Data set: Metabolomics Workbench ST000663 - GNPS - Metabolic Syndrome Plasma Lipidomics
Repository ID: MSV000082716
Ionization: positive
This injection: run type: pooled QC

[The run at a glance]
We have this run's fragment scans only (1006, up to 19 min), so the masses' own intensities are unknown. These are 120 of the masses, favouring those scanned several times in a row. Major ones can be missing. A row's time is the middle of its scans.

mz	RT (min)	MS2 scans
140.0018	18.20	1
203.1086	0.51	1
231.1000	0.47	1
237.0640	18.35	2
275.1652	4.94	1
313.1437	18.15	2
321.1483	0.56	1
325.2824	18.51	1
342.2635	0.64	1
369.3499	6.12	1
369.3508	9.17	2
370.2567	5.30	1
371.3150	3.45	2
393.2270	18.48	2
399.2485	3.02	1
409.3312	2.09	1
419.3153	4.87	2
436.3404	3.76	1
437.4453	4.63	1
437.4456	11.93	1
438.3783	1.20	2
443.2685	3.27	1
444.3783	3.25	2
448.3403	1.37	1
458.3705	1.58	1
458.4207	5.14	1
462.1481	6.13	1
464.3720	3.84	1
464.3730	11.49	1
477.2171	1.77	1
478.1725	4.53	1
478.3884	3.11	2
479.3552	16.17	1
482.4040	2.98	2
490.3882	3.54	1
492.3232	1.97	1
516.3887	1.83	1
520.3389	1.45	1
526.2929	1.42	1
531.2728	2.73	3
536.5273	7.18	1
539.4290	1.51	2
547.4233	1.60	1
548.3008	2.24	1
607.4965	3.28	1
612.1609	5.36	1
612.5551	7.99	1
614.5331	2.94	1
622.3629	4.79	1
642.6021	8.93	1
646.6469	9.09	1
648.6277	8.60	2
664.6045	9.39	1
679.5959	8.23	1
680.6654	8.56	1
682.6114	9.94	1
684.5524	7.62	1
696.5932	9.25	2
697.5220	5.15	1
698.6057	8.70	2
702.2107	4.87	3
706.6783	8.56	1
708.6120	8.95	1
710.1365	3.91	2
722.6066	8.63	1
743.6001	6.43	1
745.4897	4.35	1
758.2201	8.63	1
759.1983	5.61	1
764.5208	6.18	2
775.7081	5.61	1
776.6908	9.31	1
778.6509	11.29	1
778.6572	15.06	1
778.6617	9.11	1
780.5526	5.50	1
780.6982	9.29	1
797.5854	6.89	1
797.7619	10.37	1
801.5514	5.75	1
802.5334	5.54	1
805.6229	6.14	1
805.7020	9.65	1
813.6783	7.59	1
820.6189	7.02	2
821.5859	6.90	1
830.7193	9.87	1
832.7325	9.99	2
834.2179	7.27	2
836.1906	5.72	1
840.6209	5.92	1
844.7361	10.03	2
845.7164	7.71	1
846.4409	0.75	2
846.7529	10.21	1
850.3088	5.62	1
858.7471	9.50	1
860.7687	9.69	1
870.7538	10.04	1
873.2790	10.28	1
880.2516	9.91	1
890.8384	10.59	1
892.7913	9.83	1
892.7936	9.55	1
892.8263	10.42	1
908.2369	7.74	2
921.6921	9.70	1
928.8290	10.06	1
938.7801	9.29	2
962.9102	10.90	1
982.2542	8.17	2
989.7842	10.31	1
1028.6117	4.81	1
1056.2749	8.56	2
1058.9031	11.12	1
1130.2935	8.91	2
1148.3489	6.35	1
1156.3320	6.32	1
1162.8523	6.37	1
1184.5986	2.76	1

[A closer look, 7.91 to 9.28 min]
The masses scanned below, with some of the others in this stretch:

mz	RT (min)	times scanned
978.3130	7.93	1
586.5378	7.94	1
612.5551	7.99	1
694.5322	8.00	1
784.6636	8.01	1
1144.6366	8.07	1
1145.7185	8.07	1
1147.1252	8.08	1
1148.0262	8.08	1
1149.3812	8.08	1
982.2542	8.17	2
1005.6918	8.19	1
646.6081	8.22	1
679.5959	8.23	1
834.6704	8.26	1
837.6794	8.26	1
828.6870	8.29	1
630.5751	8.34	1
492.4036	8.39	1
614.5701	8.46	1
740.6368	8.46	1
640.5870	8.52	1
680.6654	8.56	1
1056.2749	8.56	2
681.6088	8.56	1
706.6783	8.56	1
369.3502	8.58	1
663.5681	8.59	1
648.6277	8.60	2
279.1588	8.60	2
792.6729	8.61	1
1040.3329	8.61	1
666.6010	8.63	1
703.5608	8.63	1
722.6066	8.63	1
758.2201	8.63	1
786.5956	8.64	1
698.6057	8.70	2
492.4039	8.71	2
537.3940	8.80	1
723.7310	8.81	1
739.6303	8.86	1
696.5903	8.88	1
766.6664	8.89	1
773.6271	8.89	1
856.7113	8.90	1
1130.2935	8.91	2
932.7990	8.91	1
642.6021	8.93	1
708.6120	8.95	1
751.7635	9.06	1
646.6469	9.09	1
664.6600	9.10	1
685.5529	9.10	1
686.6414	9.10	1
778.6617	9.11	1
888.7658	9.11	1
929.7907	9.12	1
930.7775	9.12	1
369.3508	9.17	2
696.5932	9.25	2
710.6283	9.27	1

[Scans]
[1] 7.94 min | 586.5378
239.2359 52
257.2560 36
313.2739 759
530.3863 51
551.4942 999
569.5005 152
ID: The ion is C35H72NO5+.

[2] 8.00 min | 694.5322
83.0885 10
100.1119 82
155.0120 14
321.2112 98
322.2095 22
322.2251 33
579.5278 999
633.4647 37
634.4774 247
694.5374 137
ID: The ion is C37H77NO8P+.

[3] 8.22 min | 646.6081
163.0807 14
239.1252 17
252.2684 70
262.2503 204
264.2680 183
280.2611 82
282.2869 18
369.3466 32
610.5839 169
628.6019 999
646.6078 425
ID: Tentative composition C42H80NO3+. A better scan would help confirm this. Estimated probability 0.63.
Peak assignments: 646.6078 = C42H80NO3+ precursor; 628.6019 = C42H78NO2+ (H2O lost); 264.2680 = C18H34N+; 252.2684 = C17H34N+

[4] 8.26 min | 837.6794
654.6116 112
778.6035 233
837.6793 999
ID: [M+Na]+ of SM 42:1;O2, C47H95N2O6P. Estimated probability 0.94.
Peak assignments: 837.6793 = C47H95N2NaO6P+ precursor; 778.6035 = C44H86NNaO6P+ (C3H9N lost)

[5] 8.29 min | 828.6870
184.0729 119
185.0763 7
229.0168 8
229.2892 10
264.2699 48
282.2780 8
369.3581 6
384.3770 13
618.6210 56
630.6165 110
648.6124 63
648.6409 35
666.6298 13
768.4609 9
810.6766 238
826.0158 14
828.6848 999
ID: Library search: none. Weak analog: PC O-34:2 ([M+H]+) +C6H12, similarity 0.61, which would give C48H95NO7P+. Formula: undetermined. Mass differences fit H2O to 810.6766.

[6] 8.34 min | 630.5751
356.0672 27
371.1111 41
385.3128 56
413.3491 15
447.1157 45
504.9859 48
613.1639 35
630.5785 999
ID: The ion is C39H77NNaO3+. Another ion of the same compound would help confirm this.

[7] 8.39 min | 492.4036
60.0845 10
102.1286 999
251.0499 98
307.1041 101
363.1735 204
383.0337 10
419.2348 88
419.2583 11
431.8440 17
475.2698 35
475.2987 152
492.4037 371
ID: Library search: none. Formula candidates: C30H54NO4+, score 0.39. By mass alone: 102.1286 C6H16N+.

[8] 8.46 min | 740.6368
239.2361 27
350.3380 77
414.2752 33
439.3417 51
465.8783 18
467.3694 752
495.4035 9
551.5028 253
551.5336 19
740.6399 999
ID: Tentative composition C44H86NO7+. A better scan would help confirm this.

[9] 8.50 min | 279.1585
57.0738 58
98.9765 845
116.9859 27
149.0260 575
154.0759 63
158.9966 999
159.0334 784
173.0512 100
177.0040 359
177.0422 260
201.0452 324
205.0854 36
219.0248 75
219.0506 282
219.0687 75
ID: Likely calcium adduct ion: CaC10H27N2O4+. Estimated probability 0.73.

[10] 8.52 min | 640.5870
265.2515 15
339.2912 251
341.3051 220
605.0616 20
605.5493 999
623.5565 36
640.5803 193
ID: The ion is C39H78NO5+. Estimated probability 1.00. Likely class: Glycerolipids.
Peak assignments: 640.5803 = C39H78NO5+ precursor; 605.5493 = C39H73O4+ (H2O + NH3 lost); 341.3051 = C21H41O3+

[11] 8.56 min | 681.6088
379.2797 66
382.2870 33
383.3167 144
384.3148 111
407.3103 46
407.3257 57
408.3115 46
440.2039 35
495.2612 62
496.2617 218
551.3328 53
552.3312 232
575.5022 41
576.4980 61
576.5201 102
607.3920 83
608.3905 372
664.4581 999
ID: Tentative composition C41H81N2O5+. Another ion of the same compound would help confirm this. Some main peaks are unassigned, so the spectrum may be mixed.

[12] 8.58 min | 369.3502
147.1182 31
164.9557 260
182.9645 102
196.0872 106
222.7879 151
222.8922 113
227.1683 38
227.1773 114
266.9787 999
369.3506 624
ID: Tentative composition C27H45+. A better scan would help confirm this. Some main peaks are unassigned, so the spectrum may be mixed.

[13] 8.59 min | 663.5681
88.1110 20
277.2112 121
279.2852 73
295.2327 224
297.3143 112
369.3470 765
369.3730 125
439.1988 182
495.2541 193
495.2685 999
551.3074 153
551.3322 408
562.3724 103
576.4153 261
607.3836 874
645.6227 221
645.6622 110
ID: The ion is C45H75O3+. A better scan would help confirm this.

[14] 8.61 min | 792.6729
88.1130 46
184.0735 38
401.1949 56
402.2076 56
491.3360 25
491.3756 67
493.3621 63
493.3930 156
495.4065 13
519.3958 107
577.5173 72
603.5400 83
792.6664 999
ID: Tentative composition C48H90NO7+. A better scan would help confirm this.

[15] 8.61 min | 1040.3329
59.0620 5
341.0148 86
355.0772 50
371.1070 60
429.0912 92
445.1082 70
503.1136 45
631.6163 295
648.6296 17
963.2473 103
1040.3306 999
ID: Reads as siloxane background ion. A better scan would help confirm this. Estimated probability 0.93.

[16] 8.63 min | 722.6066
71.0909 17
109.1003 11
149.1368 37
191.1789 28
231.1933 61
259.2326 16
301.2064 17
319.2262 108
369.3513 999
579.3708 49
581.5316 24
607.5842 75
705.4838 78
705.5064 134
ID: Tentatively the lipid CE 20:4;O2 (C47H76O4, [M+NH4]+). A better scan would help confirm this. Estimated probability 0.52.
Peak assignments: 607.5842 = C43H75O+; 369.3513 = C27H45+; 319.2262 = C20H31O3+

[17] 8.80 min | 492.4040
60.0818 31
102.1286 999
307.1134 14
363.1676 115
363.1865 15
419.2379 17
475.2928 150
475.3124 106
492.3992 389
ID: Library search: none. Formula candidates: C30H54NO4+, score 0.33. By mass alone: 102.1286 C6H16N+.

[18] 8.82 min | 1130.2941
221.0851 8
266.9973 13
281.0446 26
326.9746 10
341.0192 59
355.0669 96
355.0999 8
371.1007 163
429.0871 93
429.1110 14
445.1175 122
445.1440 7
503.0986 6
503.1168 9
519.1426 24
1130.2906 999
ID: Reads as siloxane background ion. Estimated probability 0.95.

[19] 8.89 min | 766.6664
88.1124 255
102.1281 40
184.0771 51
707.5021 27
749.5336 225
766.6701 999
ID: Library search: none. Formula: undetermined. By mass alone: 102.1281 C6H16N+, 88.1124 C5H14N+.

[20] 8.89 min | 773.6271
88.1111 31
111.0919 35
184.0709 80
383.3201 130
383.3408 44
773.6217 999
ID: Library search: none. Formula: undetermined. By mass alone: 111.0919 C6H11N2+, 88.1111 C5H14N+.

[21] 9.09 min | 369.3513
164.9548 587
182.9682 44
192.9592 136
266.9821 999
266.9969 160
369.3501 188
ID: The ion is C27H45+. A better scan would help confirm this. Some main peaks are unassigned, so the spectrum may be mixed.

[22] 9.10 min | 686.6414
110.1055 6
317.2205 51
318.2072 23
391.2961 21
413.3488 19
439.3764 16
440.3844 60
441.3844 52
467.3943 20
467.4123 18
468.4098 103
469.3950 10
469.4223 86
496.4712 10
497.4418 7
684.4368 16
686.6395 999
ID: The ion is C43H85NNaO3+. Another ion of the same compound would help confirm this.

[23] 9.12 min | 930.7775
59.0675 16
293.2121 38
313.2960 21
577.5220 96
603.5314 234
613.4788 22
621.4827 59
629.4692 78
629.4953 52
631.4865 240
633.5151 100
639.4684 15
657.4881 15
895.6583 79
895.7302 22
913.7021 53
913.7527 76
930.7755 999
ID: The ion is C57H104NO8+. Estimated probability 0.94. Likely class: Glycerolipids.
Peak assignments: 930.7755 = C57H104NO8+ precursor; 913.7527 = C57H101O8+ (NH3 lost); 629.4953 = C36H69O8+; 613.4788 = C39H65O5+; 603.5314 = C39H71O4+; 293.2121 = C18H29O3+

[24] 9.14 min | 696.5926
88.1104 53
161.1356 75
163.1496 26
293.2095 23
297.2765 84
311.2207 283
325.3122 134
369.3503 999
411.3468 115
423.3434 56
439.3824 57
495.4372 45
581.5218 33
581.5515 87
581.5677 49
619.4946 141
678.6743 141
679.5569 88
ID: Tentative composition C45H78NO4+. Estimated probability 0.76.
Peak assignments: 581.5677 = C41H73O+; 581.5515 = C37H73O4+; 411.3468 = C25H47O4+; 369.3503 = C27H45+; 311.2207 = C18H31O4+

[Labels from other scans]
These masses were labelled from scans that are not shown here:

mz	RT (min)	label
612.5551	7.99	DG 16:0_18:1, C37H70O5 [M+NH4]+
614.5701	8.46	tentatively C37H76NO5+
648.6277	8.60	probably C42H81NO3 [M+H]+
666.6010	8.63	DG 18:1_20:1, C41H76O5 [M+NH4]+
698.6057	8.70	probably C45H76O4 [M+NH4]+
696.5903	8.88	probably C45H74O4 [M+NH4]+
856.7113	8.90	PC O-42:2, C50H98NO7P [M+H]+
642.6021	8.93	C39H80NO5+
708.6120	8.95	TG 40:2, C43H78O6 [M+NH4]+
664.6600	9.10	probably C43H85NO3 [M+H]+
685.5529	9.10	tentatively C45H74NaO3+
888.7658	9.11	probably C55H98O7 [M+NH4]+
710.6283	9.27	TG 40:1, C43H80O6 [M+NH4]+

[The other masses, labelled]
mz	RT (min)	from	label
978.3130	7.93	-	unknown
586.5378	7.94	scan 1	probably C35H72NO5+
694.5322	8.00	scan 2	probably C37H77NO8P+
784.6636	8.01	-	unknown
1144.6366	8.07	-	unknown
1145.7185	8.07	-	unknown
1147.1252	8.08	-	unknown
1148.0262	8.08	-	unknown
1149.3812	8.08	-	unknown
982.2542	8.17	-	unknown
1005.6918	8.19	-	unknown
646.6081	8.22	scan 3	tentatively C42H80NO3+
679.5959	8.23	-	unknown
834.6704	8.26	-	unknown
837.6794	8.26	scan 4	SM 42:1;O2, C47H95N2O6P [M+Na]+
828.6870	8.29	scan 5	unknown
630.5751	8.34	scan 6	probably C39H77NNaO3+
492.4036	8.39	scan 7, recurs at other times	unknown (perhaps background, or a peak's tail)
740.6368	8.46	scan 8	tentatively C44H86NO7+
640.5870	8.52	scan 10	C39H78NO5+
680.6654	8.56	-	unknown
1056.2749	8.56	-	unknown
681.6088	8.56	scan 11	tentatively C41H81N2O5+ (the spectrum may be mixed)
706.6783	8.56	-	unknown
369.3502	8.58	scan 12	tentatively C27H45+ (the spectrum may be mixed)
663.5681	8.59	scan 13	probably C45H75O3+
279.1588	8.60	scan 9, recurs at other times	probably a calcium adduct ion (perhaps background, or a peak's tail)
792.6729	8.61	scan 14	tentatively C48H90NO7+
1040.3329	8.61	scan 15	probably a siloxane background ion
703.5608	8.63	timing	probably [M+Na]+ of the molecule that gives 698.6057 (C45H76O4)
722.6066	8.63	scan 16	tentatively CE 20:4;O2, C47H76O4 [M+NH4]+
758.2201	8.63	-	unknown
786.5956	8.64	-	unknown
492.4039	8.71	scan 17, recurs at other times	unknown (perhaps background, or a peak's tail)
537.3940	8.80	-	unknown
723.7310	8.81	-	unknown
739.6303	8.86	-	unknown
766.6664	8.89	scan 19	unknown
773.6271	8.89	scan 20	unknown
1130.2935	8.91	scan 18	probably a siloxane background ion
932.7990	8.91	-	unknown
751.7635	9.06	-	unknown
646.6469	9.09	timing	probably [M+H-H2O]+ of the molecule that gives 664.6600 (C43H85NO3)
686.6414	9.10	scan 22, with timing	probably [M+Na]+ of the molecule that gives 664.6600 (C43H85NO3)
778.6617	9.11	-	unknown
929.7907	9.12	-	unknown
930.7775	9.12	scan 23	C57H104NO8+
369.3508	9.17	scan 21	probably C27H45+ (the spectrum may be mixed)
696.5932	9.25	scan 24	tentatively C45H78NO4+

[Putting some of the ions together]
- At 8.70 min, 2 masses probably come from one molecule, C45H76O4: 698.6057 [M+NH4]+ and 703.5608 [M+Na]+.
- At 9.10 min, 3 masses probably come from one molecule, C43H85NO3: 664.6600 [M+H]+, 686.6414 [M+Na]+ and 646.6469 [M+H-H2O]+.